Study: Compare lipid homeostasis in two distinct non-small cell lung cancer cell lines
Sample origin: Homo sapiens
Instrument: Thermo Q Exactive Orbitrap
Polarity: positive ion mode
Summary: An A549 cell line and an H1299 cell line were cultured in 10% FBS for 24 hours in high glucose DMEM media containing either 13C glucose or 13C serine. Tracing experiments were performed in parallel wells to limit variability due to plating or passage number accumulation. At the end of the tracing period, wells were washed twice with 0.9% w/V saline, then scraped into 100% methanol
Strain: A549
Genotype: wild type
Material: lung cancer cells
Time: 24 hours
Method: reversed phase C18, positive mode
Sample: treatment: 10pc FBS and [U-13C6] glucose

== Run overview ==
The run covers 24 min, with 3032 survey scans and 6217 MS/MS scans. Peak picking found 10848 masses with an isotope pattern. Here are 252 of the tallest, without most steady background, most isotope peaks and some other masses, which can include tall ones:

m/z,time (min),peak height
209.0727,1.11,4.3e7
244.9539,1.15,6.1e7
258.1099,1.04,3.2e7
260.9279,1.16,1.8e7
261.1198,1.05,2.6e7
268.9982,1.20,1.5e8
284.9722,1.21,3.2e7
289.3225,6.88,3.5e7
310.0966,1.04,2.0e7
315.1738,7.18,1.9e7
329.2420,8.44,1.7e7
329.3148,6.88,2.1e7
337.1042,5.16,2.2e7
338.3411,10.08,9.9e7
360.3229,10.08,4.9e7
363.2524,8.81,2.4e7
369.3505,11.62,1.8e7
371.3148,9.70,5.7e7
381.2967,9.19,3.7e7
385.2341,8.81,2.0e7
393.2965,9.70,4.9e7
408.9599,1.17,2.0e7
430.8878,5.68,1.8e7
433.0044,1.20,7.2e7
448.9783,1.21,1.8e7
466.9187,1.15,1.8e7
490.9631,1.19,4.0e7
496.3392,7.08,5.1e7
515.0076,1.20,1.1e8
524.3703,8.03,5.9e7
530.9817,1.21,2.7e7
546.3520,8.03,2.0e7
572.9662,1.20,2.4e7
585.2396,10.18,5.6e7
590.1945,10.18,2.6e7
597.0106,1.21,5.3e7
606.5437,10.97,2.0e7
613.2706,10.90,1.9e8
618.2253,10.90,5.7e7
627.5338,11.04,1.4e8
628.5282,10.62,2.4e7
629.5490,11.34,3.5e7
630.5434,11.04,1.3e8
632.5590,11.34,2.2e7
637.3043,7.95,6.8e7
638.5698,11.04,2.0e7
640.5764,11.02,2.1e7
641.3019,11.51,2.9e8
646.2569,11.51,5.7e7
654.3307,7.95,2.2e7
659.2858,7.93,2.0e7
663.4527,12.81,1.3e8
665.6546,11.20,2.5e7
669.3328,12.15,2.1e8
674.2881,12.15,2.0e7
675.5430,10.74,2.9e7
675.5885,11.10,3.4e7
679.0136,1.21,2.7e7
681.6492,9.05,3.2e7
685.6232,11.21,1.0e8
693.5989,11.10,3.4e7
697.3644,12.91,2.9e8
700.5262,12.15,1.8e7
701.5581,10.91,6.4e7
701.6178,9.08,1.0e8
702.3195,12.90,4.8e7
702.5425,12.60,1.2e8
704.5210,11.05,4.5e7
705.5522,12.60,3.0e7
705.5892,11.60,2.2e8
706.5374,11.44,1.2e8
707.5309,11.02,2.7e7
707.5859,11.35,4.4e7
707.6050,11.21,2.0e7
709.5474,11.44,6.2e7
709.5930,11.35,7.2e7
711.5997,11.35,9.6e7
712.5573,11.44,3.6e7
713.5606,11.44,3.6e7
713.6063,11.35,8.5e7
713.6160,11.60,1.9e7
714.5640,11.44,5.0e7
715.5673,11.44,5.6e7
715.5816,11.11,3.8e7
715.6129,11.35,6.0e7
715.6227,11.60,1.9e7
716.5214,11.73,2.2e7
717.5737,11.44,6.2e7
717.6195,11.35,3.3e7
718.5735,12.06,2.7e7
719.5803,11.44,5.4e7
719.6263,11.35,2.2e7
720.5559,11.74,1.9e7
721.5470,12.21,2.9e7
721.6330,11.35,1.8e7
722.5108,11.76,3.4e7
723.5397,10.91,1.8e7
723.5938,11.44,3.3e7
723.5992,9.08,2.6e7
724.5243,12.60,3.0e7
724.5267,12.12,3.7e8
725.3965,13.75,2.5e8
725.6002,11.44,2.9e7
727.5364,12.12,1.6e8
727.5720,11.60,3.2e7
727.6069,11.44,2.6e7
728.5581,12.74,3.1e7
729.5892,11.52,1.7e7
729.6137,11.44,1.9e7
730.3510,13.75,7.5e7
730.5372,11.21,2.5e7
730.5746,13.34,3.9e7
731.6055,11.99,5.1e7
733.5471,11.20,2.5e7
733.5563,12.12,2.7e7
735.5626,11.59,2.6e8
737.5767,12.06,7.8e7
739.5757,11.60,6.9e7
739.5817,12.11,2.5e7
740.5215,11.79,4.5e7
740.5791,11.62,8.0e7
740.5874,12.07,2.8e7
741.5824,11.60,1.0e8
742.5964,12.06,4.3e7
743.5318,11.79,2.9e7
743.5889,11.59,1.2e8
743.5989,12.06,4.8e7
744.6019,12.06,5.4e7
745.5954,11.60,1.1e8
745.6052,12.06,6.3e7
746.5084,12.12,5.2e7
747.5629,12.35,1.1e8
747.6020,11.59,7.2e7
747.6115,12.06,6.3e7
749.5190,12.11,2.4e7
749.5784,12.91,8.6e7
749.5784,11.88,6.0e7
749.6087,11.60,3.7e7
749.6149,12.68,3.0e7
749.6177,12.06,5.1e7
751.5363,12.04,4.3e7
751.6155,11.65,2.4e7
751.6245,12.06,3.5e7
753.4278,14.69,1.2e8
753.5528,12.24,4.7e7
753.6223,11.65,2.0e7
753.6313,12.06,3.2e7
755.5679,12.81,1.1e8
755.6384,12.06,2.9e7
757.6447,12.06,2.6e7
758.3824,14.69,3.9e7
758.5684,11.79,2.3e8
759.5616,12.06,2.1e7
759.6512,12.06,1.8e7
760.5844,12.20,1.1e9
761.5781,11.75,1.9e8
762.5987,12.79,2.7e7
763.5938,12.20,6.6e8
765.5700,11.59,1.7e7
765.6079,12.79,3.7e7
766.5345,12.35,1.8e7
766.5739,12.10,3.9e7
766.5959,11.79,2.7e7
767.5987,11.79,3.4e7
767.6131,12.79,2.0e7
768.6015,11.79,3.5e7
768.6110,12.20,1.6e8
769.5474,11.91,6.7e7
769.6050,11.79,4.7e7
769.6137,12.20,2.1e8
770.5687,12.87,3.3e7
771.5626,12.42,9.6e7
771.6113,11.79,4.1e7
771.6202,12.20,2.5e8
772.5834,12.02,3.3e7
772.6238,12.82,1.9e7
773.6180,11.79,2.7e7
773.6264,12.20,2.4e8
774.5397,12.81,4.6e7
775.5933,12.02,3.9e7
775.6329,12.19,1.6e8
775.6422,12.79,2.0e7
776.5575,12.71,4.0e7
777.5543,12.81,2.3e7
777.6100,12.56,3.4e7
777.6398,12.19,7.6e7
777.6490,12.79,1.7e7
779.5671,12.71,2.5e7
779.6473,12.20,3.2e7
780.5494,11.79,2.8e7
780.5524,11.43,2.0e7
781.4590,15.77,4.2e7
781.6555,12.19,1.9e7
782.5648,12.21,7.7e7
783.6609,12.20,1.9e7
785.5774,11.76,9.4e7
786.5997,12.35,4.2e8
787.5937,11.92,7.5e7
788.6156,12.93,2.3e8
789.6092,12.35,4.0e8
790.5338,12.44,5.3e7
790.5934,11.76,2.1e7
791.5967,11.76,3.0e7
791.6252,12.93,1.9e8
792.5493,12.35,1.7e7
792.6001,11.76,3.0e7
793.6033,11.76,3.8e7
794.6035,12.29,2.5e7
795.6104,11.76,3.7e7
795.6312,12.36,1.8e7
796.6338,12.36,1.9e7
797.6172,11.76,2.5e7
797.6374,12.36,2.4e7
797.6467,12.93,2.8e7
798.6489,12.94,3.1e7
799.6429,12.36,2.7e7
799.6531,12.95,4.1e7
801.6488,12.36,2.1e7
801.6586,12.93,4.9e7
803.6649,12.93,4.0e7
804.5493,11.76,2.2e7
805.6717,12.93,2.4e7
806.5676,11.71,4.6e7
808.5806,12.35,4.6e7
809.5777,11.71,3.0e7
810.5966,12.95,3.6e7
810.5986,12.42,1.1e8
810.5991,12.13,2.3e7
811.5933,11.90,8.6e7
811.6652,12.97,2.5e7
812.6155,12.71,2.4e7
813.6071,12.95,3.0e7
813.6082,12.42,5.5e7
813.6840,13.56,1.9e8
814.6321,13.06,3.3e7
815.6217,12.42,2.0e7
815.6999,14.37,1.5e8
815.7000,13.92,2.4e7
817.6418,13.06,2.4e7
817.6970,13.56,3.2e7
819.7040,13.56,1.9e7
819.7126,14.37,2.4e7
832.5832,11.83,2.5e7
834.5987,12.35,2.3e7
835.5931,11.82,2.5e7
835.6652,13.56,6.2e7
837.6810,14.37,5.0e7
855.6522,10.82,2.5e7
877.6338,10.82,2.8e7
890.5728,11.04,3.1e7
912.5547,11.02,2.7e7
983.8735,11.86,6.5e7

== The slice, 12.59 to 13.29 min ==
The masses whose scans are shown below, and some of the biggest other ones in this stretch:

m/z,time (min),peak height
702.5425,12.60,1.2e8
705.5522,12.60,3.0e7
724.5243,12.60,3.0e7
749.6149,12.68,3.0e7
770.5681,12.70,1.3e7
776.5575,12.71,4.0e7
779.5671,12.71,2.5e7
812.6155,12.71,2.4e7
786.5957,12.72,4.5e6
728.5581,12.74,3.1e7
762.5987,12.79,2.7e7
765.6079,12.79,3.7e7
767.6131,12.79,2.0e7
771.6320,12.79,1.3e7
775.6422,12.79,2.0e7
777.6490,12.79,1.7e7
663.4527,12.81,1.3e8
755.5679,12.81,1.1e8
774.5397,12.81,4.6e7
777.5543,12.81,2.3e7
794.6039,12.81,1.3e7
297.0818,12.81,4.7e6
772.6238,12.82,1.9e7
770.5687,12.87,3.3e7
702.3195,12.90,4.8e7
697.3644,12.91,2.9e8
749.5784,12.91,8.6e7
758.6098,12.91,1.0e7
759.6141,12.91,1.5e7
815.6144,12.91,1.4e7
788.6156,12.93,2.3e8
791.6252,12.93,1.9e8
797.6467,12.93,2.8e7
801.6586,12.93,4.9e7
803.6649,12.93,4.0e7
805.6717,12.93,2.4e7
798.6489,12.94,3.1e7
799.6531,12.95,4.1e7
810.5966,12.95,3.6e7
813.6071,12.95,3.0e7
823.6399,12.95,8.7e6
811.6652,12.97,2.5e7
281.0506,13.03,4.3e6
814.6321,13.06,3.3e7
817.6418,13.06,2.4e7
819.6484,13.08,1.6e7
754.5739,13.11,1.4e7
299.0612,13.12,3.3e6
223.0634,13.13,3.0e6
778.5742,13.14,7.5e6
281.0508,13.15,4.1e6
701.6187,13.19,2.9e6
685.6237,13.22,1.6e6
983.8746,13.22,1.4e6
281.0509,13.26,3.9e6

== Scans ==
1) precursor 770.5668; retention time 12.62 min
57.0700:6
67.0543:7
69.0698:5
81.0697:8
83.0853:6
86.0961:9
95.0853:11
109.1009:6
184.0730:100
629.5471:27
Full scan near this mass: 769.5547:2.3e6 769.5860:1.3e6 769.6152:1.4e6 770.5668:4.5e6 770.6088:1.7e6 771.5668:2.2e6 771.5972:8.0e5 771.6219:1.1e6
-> Composition C43H81NO8P+; not identified further.
Assigned peaks:
- 57.0700 C4H9+
- 67.0543 C5H7+
- 69.0698 C5H9+
- 81.0697 C6H9+
- 83.0853 C6H11+
- 86.0961 C5H12N+
- 95.0853 C7H11+
- 109.1009 C8H13+
- 184.0730 C5H15NO4P+
- 629.5471 C41H73O4+ (loss of C2H8NO4P)

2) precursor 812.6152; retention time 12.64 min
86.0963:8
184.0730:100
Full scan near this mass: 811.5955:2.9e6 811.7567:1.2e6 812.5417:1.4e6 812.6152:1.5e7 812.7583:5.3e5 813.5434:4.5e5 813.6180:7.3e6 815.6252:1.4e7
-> Lipid: PC 38:3 (C46H86NO8P, [M+H]+).
Assigned peaks:
- 86.0963 C5H12N+
- 184.0730 C5H15NO4P+

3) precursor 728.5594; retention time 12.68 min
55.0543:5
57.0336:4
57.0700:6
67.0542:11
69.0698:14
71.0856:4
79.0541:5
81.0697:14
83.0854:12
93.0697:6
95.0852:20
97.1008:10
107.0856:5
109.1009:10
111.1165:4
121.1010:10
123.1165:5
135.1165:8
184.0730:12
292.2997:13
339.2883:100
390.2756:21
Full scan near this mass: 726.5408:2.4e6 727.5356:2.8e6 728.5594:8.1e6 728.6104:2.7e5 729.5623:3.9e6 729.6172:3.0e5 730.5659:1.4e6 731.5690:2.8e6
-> Composition C41H79NO7P+; not identified further.
Assigned peaks:
- 55.0543 C4H7+
- 57.0336 C3H5O+
- 57.0700 C4H9+
- 67.0542 C5H7+
- 69.0698 C5H9+
- 71.0856 C5H11+
- 79.0541 C6H7+
- 81.0697 C6H9+
- 83.0854 C6H11+
- 93.0697 C7H9+
- 95.0852 C7H11+
- 97.1008 C7H13+
- 107.0856 C8H11+
- 109.1009 C8H13+
- 111.1165 C8H15+
- 121.1010 C9H13+
- 123.1165 C9H15+
- 135.1165 C10H15+
- 184.0730 C5H15NO4P+
- 292.2997 C20H38N+
- 339.2883 C21H39O3+
- 390.2756 C20H41NO4P+

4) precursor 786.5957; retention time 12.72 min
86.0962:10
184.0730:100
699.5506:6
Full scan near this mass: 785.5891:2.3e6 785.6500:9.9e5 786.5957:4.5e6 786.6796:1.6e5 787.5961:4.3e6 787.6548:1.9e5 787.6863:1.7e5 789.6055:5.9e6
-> Composition C44H85NO8P+; not identified further. Likely class: Glycerophospholipids.
Assigned peaks:
- 86.0962 C5H12N+
- 184.0730 C5H15NO4P+

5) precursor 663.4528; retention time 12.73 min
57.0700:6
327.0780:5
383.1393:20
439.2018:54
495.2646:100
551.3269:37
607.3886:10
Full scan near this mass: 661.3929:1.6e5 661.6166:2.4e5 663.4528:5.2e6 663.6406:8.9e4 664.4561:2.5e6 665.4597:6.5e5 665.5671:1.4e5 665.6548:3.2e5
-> [M+H]+, C42H63O4P, CC(C)(C)c1ccc(OP(=O)(Oc2ccc(C(C)(C)C)cc2C(C)(C)C)Oc2ccc(C(C)(C)C)cc2C(C)(C)C)c(C(C)(C)C)c1, Tris(2,4-di-tert-butylphenyl)phosphate [level 2].
Assigned peaks:
- 383.1393 C22H24O4P+
- 439.2018 C26H32O4P+
- 495.2646 C30H40O4P+ (loss of C12H24)
- 551.3269 C34H48O4P+ (loss of C8H16)
- 607.3886 C38H56O4P+ (loss of C4H8)

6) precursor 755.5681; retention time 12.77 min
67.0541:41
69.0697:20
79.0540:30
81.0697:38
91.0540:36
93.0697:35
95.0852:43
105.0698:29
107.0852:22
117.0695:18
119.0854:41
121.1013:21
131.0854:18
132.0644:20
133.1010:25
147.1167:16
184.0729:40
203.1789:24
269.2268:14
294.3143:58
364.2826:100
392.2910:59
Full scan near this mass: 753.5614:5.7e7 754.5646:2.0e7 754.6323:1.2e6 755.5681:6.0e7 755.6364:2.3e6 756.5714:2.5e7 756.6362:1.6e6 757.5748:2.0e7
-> Ranked ion formulas (unconfirmed): C42H80N2O7P+ 0.52. Top candidate: [M+H]+ of C42H79N2O7P. If C42H80N2O7P+: assigned product ions: 392.2910 C20H43NO4P+, 364.2826 C22H38NO3+, 294.3143 C20H40N+, 269.2268 C20H29+, 203.1789 C15H23+, 184.0729 C5H15NO4P+, 147.1167 C11H15+, 133.1010 C10H13+, 132.0644 C5H10NO3+, 131.0854 C10H11+, 121.1013 C9H13+, 119.0854 C9H11+, 117.0695 C9H9+, 107.0852 C8H11+, 105.0698 C8H9+, 95.0852 C7H11+, 93.0697 C7H9+, 91.0540 C7H7+, 81.0697 C6H9+, 79.0540 C6H7+, 69.0697 C5H9+, 67.0541 C5H7+. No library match.

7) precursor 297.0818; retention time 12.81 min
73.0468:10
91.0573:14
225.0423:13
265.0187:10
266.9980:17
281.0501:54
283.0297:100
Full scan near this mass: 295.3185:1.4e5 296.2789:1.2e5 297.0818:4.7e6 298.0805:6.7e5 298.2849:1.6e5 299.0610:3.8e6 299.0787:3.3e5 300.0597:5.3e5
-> Reads as iron adduct ion (FeC10H25O4S+).

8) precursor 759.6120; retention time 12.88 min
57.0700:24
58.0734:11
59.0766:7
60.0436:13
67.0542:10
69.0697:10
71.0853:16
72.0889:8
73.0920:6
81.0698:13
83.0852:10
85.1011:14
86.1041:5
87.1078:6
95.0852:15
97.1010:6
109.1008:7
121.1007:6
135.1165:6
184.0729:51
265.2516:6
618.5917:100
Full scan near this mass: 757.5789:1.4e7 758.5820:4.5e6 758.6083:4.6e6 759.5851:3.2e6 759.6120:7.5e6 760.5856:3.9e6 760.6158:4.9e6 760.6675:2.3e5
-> Mass differences fit C2H8NO4P to 618.5917. Fragments with one fitting formula: 135.1165 C10H15+, 121.1007 C9H13+, 109.1008 C8H13+, 97.1010 C7H13+, 95.0852 C7H11+, 85.1011 C6H13+, 83.0852 C6H11+, 81.0698 C6H9+, 71.0853 C5H11+, 69.0697 C5H9+, 67.0542 C5H7+, 60.0436 C2H6NO+, 57.0700 C4H9+. No formula scored well. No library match.

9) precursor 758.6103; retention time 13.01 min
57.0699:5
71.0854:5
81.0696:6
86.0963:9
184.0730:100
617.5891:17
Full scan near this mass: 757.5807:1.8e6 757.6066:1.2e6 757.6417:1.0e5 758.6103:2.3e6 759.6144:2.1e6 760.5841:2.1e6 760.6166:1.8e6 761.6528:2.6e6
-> Mass differences fit C2H8NO4P to 617.5891. Fragments with one fitting formula: 86.0963 C5H12N+, 81.0696 C6H9+, 57.0699 C4H9+. Ranked ion formulas (unconfirmed): C50H80NO4+ 0.08. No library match.

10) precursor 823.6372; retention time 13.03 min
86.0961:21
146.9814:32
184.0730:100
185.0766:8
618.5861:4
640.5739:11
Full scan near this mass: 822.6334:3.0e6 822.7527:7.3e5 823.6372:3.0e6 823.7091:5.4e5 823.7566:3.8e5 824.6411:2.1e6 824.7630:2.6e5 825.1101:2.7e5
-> Lipid PC O-40:5 (C48H88NO7P, [M+H]+); chains and positions are not fixed. What was isolated is the M+1 isotope of that ion.

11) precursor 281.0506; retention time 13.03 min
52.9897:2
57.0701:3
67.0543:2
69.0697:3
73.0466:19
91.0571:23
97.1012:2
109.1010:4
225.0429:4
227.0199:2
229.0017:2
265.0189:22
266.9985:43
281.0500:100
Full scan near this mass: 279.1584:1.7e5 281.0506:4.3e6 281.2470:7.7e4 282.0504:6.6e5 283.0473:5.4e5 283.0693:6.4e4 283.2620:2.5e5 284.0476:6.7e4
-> Likely siloxane background ion.

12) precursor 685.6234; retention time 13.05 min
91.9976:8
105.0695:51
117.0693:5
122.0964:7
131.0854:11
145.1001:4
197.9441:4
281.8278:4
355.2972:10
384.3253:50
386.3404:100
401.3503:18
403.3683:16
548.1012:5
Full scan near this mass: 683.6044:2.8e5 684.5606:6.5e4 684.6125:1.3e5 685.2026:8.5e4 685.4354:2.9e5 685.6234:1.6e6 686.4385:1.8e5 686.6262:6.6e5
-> Best ion formula, uncertain: C44H81N2O3+.
Assigned peaks:
- 105.0695 C8H9+
- 117.0693 C9H9+
- 122.0964 C8H12N+
- 131.0854 C10H11+
- 145.1001 C11H13+
- 355.2972 C25H39O+
- 384.3253 C26H42NO+
- 386.3404 C26H44NO+
- 401.3503 C26H45N2O+
- 403.3683 C26H47N2O+
Possible structures for C44H80N2O3 [M+H]+ (probability):
- CCCCCCCCCCCCCCCCCC(=O)NCc1cccc(CNC(=O)CCCCCCCCCCC(O)CCCCCC)c1, p=0.15
- CCCCCCCCCCCCCCCCCC(=O)NCc1ccc(CNC(=O)CCCCCCCCCCC(O)CCCCCC)cc1 (in silico), p=0.04
- not listed, p=0.81

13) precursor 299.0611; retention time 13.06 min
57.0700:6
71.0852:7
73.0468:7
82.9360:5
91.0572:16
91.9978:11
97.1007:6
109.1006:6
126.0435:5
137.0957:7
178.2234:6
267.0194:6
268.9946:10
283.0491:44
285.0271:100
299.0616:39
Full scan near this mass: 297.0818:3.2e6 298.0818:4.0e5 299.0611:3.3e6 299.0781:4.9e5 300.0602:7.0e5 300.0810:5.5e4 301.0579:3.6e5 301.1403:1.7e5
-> Fragments with one fitting formula: 97.1007 C7H13+, 71.0852 C5H11+, 57.0700 C4H9+. No formula scored well. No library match.

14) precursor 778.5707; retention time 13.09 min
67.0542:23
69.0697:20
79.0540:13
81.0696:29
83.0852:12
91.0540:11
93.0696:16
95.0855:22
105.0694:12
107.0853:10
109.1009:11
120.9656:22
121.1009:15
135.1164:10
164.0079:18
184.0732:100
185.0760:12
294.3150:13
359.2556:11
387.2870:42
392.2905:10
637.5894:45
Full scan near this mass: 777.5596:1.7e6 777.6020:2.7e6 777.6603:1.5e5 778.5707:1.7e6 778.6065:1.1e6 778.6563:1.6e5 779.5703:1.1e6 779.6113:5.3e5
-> Best ion formula, uncertain: C45H81NO7P+.
Assigned peaks:
- 67.0542 C5H7+
- 69.0697 C5H9+
- 79.0540 C6H7+
- 81.0696 C6H9+
- 83.0852 C6H11+
- 91.0540 C7H7+
- 93.0696 C7H9+
- 95.0855 C7H11+
- 105.0694 C8H9+
- 107.0853 C8H11+
- 109.1009 C8H13+
- 121.1009 C9H13+
- 135.1164 C10H15+
- 184.0732 C5H15NO4P+
- 294.3150 C20H40N+
- 359.2556 C23H35O3+
- 387.2870 C25H39O3+
- 392.2905 C20H43NO4P+
- 637.5894 C44H77O2+ (loss of CH4NO5P)

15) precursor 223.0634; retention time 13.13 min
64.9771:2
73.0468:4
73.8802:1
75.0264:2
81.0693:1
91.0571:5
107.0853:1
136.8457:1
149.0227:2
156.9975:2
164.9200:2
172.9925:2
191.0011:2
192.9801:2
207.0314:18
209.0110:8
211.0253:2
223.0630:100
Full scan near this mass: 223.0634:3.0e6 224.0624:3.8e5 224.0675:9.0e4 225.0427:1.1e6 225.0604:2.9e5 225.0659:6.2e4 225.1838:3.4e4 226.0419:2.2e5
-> Likely siloxane background ion.

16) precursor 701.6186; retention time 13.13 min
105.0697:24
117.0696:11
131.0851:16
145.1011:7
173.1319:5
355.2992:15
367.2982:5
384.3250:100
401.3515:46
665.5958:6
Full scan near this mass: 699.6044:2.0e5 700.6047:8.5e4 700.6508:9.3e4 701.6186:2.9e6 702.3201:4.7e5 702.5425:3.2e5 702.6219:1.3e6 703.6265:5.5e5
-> Best ion formula, uncertain: C44H81N2O4+. Likely class: Fatty Acyls.
Assigned peaks:
- 105.0697 C8H9+
- 117.0696 C9H9+
- 131.0851 C10H11+
- 145.1011 C11H13+
- 173.1319 C13H17+
- 355.2992 C25H39O+
- 367.2982 C26H39O+
- 384.3250 C26H42NO+
- 401.3515 C26H45N2O+
- 665.5958 C44H77N2O2+ (loss of 2 H2O)
Possible structures for C44H80N2O4 [M+H]+ (probability):
- CCCCCCC(O)CCCCCCCCCCC(=O)NCc1cccc(CNC(=O)CCCCCCCCCCC(O)CCCCCC)c1, p=0.47
- not listed, p=0.53

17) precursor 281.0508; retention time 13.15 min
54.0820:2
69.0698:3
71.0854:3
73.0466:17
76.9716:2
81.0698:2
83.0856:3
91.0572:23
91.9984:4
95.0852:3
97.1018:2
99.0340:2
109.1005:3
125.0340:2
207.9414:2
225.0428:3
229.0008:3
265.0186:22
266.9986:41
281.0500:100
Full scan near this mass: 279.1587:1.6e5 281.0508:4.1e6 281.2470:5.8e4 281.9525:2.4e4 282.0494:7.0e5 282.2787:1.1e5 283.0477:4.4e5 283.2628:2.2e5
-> Likely siloxane background ion.

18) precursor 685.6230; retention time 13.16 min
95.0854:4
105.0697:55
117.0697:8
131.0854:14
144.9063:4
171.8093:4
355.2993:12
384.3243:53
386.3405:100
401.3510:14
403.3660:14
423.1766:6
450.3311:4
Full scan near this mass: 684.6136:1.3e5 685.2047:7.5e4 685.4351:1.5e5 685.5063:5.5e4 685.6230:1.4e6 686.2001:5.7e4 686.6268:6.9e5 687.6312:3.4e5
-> Best ion formula, uncertain: C44H81N2O3+.
Assigned peaks:
- 95.0854 C7H11+
- 105.0697 C8H9+
- 117.0697 C9H9+
- 131.0854 C10H11+
- 355.2993 C25H39O+
- 384.3243 C26H42NO+
- 386.3405 C26H44NO+
- 401.3510 C26H45N2O+
- 403.3660 C26H47N2O+
Possible structures for C44H80N2O3 [M+H]+ (probability):
- CCCCCCCCCCCCCCCCCC(=O)NCc1cccc(CNC(=O)CCCCCCCCCCC(O)CCCCCC)c1, p=0.15
- CCCCCCCCCCCCCCCCCC(=O)NCc1ccc(CNC(=O)CCCCCCCCCCC(O)CCCCCC)cc1 (in silico), p=0.04
- not listed, p=0.81

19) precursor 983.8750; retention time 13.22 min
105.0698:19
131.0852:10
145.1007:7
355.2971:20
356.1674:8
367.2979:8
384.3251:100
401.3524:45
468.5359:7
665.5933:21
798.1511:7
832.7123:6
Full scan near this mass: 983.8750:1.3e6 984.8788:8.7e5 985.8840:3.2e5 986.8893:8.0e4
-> Fragments with one fitting formula: 145.1007 C11H13+, 131.0852 C10H11+, 105.0698 C8H9+. No formula scored well. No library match.

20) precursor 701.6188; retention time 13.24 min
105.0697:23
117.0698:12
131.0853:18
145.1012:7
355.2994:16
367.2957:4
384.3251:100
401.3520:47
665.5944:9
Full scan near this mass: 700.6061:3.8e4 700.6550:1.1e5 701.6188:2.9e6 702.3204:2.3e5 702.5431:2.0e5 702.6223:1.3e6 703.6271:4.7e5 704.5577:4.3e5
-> Best ion formula, uncertain: C44H81N2O4+.
Assigned peaks:
- 105.0697 C8H9+
- 117.0698 C9H9+
- 131.0853 C10H11+
- 145.1012 C11H13+
- 355.2994 C25H39O+
- 367.2957 C21H39N2O3+
- 384.3251 C26H42NO+
- 401.3520 C26H45N2O+
- 665.5944 C44H77N2O2+ (loss of 2 H2O)
Possible structures for C44H80N2O4 [M+H]+ (probability):
- CCCCCCC(O)CCCCCCCCCCC(=O)NCc1cccc(CNC(=O)CCCCCCCCCCC(O)CCCCCC)c1, p=0.47
- not listed, p=0.53

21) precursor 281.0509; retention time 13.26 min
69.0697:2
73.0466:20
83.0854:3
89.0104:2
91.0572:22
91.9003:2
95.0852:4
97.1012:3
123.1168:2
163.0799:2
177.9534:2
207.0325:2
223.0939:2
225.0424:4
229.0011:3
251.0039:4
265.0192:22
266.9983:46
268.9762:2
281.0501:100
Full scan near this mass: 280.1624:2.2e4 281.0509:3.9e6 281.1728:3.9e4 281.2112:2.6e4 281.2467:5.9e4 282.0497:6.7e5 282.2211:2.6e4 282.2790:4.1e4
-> Likely siloxane background ion.

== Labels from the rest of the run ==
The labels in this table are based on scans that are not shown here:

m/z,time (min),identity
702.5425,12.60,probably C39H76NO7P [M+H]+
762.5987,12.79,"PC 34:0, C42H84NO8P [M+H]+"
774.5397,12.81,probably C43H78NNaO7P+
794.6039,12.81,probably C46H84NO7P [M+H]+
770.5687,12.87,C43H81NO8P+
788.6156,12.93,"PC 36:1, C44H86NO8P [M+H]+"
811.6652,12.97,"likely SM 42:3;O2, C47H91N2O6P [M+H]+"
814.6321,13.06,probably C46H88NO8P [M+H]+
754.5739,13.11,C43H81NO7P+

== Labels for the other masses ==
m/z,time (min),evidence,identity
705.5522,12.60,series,"likely a PEG-type polymer or detergent, one of a series 44.026 Da apart in neutral mass"
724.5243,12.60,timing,probably [M+Na]+ of the molecule that gives 702.5425 (C39H76NO7P)
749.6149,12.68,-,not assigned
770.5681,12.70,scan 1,C43H81NO8P+
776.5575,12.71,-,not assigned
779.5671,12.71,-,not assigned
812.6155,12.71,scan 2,"PC 38:3, C46H86NO8P [M+H]+"
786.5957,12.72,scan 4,C44H85NO8P+
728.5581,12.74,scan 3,C41H79NO7P+
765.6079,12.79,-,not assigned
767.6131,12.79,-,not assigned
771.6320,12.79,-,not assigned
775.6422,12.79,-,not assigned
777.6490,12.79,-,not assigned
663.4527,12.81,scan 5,"putatively Tris(2,4-di-tert-butylphenyl)phosphate, C42H63O4P [M+H]+, usually a lab contaminant"
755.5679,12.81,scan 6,not assigned
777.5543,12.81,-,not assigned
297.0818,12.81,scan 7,probably an iron adduct ion
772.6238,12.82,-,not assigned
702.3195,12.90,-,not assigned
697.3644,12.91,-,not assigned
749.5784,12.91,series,"likely a PEG-type polymer or detergent, one of a series 44.026 Da apart in neutral mass"
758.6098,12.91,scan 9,not assigned
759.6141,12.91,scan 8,not assigned
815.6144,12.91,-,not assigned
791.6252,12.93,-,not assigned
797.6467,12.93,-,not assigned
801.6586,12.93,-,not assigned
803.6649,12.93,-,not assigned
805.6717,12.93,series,"likely a PEG-type polymer or detergent, one of a series 44.026 Da apart in neutral mass"
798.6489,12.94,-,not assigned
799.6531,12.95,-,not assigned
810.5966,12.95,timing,probably [M+Na]+ of the molecule that gives 788.6156 (PC 36:1)
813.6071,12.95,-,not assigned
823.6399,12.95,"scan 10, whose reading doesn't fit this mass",not assigned
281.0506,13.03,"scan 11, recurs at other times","probably a siloxane background ion (perhaps background, or a peak's tail)"
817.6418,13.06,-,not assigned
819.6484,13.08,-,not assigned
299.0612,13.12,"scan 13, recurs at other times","not assigned (perhaps background, or a peak's tail)"
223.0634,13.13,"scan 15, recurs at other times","probably a siloxane background ion (perhaps background, or a peak's tail)"
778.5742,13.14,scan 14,tentatively C45H81NO7P+
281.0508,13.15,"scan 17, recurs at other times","probably a siloxane background ion (perhaps background, or a peak's tail)"
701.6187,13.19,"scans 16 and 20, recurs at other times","tentatively C44H81N2O4+ (perhaps background, or a peak's tail)"
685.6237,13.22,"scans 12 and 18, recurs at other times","tentatively C44H81N2O3+ (perhaps background, or a peak's tail)"
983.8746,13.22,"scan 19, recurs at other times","not assigned (perhaps background, or a peak's tail)"
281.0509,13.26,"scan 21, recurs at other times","probably a siloxane background ion (perhaps background, or a peak's tail)"

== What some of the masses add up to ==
- At 12.60 min, 2 masses probably come from one molecule, C39H76NO7P: 702.5425 [M+H]+ and 724.5243 [M+Na]+.
- At 12.93 min, 2 masses probably come from one molecule, PC 36:1 (C44H86NO8P): 788.6156 [M+H]+ and 810.5966 [M+Na]+.